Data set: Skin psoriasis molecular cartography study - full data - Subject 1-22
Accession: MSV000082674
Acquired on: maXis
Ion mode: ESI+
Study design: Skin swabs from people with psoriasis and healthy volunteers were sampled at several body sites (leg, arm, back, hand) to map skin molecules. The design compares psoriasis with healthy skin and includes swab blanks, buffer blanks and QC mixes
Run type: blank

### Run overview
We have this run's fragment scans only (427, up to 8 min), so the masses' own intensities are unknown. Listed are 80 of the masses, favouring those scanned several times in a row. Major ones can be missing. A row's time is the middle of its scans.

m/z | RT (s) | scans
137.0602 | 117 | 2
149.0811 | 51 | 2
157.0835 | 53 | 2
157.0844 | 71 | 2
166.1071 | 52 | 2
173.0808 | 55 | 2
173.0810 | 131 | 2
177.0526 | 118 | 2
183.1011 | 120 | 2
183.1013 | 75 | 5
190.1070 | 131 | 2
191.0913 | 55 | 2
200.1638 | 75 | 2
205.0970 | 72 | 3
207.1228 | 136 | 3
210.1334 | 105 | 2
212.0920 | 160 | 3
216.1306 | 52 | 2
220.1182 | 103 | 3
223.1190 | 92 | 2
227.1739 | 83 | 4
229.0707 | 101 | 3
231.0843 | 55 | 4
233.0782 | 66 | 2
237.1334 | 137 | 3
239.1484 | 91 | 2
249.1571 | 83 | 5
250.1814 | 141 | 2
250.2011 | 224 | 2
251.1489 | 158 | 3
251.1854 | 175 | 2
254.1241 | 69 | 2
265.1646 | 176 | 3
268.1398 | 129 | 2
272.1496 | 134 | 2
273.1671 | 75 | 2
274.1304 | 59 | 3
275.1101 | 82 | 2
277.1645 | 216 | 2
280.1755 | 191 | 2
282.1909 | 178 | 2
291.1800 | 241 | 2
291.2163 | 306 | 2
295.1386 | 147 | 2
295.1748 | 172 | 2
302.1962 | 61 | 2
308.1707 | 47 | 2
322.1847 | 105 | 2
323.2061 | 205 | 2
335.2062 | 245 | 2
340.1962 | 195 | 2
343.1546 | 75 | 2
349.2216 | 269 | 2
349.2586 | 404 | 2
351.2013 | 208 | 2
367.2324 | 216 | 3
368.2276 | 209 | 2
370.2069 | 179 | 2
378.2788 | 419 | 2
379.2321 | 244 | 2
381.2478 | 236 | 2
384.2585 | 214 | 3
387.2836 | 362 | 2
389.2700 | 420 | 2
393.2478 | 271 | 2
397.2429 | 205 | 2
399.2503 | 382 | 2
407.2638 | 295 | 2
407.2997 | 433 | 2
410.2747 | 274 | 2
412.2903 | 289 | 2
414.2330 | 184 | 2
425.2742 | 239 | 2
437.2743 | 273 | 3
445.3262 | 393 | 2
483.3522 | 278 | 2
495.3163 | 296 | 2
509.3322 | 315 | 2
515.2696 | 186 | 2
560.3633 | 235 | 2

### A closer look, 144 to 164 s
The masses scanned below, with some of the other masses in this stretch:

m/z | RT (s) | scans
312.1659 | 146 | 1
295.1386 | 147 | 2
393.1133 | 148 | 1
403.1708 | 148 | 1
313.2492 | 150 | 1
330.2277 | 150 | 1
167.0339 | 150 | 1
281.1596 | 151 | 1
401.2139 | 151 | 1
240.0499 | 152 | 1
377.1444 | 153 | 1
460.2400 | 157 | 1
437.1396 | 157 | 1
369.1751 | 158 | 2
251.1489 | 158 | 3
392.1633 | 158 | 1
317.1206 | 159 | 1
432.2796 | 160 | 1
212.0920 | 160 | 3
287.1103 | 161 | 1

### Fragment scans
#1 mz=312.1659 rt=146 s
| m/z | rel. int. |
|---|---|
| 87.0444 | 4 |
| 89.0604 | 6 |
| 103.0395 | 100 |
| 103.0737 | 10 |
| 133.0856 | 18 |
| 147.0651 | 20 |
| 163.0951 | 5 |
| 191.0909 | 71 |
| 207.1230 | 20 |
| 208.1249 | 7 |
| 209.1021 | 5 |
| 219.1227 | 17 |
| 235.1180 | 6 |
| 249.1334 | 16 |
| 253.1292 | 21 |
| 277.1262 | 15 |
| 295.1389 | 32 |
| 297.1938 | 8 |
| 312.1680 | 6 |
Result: C12H26NO8+; most likely C12H22O8 as [M+NH4]+. No structure assigned.
Annotated peaks:
87.0444: C4H7O2+
89.0604: C4H9O2+
103.0395: C4H7O3+
133.0856: C6H13O3+
147.0651: C6H11O4+
163.0951: C7H15O4+
191.0909: C8H15O5+
207.1230: C9H19O5+
209.1021: C8H17O6+
219.1227: C10H19O5+
235.1180: C10H19O6+
249.1334: C11H21O6+
253.1292: C10H21O7+
277.1262: C12H21O7+
295.1389: C12H23O8+
312.1680: precursor
Structure candidates for C12H22O8 [M+NH4]+, most likely first:
O=CCOCCOCCOCCOCCOCC(=O)O 0.30
CC(=O)OCCOCCOCCOCCOCC(=O)O 0.07
none of these 0.63

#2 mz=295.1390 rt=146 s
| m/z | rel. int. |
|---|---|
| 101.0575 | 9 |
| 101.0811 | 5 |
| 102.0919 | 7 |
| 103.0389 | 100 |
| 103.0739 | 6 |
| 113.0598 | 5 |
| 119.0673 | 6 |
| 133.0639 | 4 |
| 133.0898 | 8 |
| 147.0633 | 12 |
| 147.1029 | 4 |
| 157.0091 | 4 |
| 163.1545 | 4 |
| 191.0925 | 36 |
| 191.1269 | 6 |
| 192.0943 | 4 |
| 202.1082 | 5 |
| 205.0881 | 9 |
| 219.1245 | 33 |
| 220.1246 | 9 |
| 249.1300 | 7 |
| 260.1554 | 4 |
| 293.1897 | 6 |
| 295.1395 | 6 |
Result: Appears at about the same time as scan 1, and the two masses fit one molecule, C12H22O8, as [M+NH4]+ there and [M+H]+ here. So this ion is probably C12H23O8+.
Annotated peaks:
103.0389: C4H7O3+
113.0598: C6H9O2+
133.0639: C9H9O+
191.0925: C8H15O5+
191.1269: C9H19O4+
295.1395: precursor

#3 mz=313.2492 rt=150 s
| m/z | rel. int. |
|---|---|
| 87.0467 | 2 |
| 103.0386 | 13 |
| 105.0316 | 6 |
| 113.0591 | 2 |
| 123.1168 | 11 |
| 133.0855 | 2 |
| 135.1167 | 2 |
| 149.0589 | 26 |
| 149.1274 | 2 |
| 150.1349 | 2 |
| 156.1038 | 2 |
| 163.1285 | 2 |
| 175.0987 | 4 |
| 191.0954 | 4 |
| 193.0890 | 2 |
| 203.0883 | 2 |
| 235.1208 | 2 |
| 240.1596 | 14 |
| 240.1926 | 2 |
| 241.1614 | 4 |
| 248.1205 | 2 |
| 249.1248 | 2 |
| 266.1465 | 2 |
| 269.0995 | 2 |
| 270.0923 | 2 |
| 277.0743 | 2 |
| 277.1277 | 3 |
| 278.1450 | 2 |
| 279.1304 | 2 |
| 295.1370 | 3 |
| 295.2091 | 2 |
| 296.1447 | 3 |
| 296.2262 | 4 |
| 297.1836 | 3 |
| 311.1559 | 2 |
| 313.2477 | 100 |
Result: Low-mass fragments fit 149.1274 C6H17N2O2+, 135.1167 C10H15+, 123.1168 C9H15+, 103.0386 C4H7O3+. No formula scored well. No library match.

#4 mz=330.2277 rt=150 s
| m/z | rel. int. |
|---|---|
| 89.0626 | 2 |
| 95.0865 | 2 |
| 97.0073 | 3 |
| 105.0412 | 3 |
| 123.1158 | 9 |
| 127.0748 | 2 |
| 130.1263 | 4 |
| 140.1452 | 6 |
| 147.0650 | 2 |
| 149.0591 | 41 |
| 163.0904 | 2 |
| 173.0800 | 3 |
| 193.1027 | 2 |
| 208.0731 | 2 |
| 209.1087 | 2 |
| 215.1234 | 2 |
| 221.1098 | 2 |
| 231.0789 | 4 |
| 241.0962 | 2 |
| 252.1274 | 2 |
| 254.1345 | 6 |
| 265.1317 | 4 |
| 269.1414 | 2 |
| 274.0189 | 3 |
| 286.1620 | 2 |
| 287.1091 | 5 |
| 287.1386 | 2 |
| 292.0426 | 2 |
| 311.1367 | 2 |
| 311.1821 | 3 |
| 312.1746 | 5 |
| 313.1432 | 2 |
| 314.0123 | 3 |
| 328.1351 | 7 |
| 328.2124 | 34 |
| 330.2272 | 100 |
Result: Best ion formula, uncertain: C17H32NO5+.

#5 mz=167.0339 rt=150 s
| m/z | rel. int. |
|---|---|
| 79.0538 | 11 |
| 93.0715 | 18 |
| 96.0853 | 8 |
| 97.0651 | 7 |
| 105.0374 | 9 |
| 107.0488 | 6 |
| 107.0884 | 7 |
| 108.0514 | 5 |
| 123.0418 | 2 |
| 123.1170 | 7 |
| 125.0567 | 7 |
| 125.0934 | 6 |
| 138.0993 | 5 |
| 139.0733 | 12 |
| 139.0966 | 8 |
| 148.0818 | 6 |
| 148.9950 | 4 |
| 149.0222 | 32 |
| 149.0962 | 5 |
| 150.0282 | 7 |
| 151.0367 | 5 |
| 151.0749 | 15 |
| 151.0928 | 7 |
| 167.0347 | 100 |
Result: C8H7O4+; most likely C8H6O4 as [M+H]+. No structure assigned.

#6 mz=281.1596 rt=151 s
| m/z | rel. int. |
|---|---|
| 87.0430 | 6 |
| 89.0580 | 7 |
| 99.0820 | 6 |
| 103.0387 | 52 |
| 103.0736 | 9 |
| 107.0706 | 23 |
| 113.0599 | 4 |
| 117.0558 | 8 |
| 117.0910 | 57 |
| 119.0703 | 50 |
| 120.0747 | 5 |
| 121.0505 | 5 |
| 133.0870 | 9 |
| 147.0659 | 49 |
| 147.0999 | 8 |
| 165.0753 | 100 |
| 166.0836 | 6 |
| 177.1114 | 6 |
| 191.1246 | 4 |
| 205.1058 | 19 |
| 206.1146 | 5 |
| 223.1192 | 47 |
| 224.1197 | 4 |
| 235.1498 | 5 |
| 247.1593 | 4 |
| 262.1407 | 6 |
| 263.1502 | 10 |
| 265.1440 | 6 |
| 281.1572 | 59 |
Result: C12H25O7+; most likely C12H24O7 as [M+H]+. No structure assigned.
Annotated peaks:
87.0430: C4H7O2+
103.0387: C4H7O3+
107.0706: C4H11O3+
113.0599: C6H9O2+
117.0910: C6H13O2+
119.0703: C5H11O3+
121.0505: C4H9O4+
133.0870: C6H13O3+
147.0659: C6H11O4+
165.0753: C6H13O5+
177.1114: C8H17O4+
205.1058: C9H17O5+
223.1192: C9H19O6+
263.1502: C12H23O6+
281.1572: precursor

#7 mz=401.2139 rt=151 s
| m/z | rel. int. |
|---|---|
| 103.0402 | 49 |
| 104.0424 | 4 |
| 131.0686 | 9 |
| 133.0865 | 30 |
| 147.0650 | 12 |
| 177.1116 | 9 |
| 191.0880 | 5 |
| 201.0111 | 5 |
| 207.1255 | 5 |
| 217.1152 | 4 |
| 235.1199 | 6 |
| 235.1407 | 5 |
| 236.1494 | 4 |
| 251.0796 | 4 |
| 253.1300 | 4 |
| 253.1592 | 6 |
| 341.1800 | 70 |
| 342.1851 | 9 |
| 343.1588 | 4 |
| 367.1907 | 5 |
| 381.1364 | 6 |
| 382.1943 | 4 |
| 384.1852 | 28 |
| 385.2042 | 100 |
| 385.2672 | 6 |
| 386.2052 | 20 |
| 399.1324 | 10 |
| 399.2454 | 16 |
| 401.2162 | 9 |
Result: Neutral losses: NH3 to 384.1852. Low-mass fragments fit 133.0865 C6H13O3+. No formula scored well. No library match.

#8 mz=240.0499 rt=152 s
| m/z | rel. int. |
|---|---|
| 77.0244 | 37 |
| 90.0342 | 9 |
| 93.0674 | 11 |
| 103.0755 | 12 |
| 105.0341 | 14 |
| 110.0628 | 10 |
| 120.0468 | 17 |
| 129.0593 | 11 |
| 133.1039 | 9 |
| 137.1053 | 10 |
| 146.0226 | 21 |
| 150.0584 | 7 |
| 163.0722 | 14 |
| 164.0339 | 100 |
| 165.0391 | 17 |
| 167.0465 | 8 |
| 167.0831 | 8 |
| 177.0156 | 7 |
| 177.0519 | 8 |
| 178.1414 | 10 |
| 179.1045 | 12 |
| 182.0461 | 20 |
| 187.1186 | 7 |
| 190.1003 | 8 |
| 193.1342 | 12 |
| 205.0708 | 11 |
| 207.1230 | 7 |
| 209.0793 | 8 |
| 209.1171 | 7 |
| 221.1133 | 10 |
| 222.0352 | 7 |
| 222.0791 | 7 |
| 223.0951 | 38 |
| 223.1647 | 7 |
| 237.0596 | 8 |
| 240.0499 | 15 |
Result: C10H10NO6+; most likely C10H9NO6 as [M+H]+. No structure assigned.

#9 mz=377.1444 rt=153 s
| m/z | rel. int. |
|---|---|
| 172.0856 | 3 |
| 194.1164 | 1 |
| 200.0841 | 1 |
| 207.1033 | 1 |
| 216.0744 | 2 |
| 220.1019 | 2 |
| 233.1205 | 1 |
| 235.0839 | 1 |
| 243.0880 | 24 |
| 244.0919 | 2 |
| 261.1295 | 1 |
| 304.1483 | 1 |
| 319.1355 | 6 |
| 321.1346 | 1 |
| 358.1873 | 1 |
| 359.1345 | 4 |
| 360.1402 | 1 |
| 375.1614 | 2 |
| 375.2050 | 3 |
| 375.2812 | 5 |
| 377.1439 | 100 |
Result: [M+H]+ of C17H20N4O6; best candidate, uncertain: Riboflavin, Cc1cc2nc3c(=O)[nH]c(=O)nc-3n(CC(O)C(O)C(O)CO)c2cc1C.
Annotated peaks:
172.0856: C10H10N3+
194.1164: C11H16NO2+
243.0880: C12H11N4O2+
359.1345: C17H19N4O5+
377.1439: precursor
Structure candidates for C17H20N4O6 [M+H]+, most likely first:
Riboflavin, Cc1cc2nc3c(=O)[nH]c(=O)nc-3n(CC(O)C(O)C(O)CO)c2cc1C 0.62
Cc1ccc2c(nc3c(=O)[nH]c(=O)nc-3n2CC(O)C(O)C(O)CO)c1C 0.09
C=c1nc2c(c(=O)[nH]1)=Nc1cc(C)c(O)cc1N2CC(O)C(O)C(O)CO 0.03
none of these 0.26

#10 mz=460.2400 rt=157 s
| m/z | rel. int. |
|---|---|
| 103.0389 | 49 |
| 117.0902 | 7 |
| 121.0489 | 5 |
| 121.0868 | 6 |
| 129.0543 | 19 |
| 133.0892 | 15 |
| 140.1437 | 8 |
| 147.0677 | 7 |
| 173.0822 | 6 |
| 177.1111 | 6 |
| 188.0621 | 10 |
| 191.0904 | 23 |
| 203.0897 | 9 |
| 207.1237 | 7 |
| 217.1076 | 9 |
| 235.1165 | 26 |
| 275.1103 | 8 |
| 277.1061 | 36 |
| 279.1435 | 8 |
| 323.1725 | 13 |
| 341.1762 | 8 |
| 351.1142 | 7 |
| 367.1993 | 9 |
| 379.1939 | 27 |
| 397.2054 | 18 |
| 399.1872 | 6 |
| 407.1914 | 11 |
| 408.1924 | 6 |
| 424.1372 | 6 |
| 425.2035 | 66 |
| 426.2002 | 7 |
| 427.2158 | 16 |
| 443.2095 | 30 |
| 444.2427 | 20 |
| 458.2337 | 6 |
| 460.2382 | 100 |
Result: Neutral losses: H2O + NH3 to 425.2035. Low-mass fragments fit 140.1437 C9H18N+, 103.0389 C4H7O3+. No formula scored well. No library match.

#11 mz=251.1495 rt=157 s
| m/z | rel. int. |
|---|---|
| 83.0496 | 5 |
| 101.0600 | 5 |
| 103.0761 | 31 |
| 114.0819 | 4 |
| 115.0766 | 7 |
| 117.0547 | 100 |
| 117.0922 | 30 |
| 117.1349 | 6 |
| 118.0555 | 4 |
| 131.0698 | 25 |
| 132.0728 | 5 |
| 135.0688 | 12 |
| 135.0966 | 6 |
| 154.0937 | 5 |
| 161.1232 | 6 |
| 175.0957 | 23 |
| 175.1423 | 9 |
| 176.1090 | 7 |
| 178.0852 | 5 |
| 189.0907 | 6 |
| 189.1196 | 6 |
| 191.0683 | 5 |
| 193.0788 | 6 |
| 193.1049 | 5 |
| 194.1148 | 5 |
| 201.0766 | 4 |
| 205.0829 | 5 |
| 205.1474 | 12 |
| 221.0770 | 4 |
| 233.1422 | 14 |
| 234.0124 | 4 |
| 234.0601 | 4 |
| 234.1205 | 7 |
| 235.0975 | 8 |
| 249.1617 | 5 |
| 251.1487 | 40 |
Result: C11H23O6+; most likely C11H22O6 as [M+H]+. No structure assigned. A better scan would help confirm this.
Annotated peaks:
83.0496: C5H7O+
101.0600: C5H9O2+
103.0761: C5H11O2+
117.0547: C5H9O3+
131.0698: C6H11O3+
175.0957: C8H15O4+
251.1487: precursor

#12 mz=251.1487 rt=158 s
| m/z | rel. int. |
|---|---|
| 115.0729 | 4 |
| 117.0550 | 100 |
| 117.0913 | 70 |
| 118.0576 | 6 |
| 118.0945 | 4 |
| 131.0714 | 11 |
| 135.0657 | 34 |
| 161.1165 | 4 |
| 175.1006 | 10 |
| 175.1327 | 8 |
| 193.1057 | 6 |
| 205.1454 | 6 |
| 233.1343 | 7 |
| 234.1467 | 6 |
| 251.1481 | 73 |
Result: C11H23O6+; most likely C11H22O6 as [M+H]+. No structure assigned.
Annotated peaks:
117.0550: C5H9O3+
117.0913: C6H13O2+
135.0657: C5H11O4+
161.1165: C8H17O3+
175.1327: C9H19O3+
193.1057: C8H17O5+
251.1481: precursor

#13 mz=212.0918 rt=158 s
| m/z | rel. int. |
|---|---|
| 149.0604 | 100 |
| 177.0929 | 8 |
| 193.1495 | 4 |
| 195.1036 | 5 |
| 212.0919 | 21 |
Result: Best ion formula, uncertain: C10H14NO4+.
Annotated peaks:
149.0604: C9H9O2+
212.0919: precursor

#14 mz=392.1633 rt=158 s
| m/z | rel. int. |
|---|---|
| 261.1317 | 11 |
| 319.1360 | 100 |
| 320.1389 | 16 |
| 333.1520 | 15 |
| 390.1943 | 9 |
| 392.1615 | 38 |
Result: Formula candidates: C19H26N3O4S+, score 0.25. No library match.

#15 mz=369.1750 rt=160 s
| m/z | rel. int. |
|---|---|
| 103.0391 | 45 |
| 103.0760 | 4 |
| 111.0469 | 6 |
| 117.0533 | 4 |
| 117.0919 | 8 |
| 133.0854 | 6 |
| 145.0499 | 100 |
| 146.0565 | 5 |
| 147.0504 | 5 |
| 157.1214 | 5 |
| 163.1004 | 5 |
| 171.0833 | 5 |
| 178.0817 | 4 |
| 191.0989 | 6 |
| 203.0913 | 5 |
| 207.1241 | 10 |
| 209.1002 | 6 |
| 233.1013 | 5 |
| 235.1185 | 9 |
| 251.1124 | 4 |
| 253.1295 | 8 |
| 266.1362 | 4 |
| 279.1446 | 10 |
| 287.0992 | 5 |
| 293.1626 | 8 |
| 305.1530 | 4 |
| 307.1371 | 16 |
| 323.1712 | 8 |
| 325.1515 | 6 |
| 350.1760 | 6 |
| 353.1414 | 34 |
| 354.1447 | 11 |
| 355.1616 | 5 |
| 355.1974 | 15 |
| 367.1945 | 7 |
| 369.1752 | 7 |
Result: Best ion formula, uncertain: C15H29O10+.
Annotated peaks:
103.0391: C4H7O3+
103.0760: C5H11O2+
117.0533: C5H9O3+
117.0919: C6H13O2+
133.0854: C6H13O3+
145.0499: C6H9O4+
157.1214: C9H17O2+
203.0913: C9H15O5+
207.1241: C9H19O5+
209.1002: C8H17O6+
233.1013: C10H17O6+
235.1185: C10H19O6+
251.1124: C10H19O7+
253.1295: C10H21O7+
279.1446: C12H23O7+
287.0992: C9H19O10+
307.1371: C13H23O8+
323.1712: C14H27O8+
325.1515: C13H25O9+
353.1414: C14H25O10+
355.1616: C14H27O10+
369.1752: precursor

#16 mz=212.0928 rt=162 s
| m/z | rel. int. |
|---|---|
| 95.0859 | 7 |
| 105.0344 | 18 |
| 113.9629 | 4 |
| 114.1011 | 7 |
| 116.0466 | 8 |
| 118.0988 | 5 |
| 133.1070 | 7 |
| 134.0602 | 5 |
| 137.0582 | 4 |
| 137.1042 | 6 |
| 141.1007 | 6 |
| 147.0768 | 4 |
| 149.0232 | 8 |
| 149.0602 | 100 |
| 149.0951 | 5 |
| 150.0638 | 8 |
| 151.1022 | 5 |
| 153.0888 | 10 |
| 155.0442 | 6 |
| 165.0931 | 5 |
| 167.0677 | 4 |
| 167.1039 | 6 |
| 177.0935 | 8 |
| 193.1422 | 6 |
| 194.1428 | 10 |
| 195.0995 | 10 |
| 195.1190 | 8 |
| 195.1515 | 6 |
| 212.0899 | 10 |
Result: Best ion formula, uncertain: C10H14NO4+.
Annotated peaks:
95.0859: C7H11+
105.0344: C7H5O+
134.0602: C8H8NO+
149.0232: C8H5O3+
149.0602: C9H9O2+
212.0899: precursor

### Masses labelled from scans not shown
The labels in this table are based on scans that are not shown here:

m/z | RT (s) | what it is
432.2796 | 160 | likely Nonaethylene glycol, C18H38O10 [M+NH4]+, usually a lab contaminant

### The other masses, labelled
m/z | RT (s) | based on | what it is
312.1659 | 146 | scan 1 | probably C12H22O8 [M+NH4]+
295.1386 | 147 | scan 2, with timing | probably [M+H]+ of the molecule that gives 312.1659 (C12H22O8)
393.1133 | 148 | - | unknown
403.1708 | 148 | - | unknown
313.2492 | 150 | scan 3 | unknown
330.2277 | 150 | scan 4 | tentatively C17H32NO5+
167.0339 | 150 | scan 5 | probably C8H6O4 [M+H]+
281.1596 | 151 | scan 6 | probably C12H24O7 [M+H]+
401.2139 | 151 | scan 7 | unknown
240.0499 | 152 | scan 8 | probably C10H9NO6 [M+H]+
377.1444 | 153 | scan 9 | tentatively Riboflavin, C17H20N4O6 [M+H]+
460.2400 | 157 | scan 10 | unknown
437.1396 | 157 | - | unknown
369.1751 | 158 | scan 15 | tentatively C15H29O10+
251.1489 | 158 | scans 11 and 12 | probably C11H22O6 [M+H]+
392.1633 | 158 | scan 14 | unknown
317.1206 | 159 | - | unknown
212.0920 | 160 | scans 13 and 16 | tentatively C10H14NO4+
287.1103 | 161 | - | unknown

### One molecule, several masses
- At 146 s, 2 masses probably come from one molecule, C12H22O8: 312.1659 [M+NH4]+ and 295.1386 [M+H]+.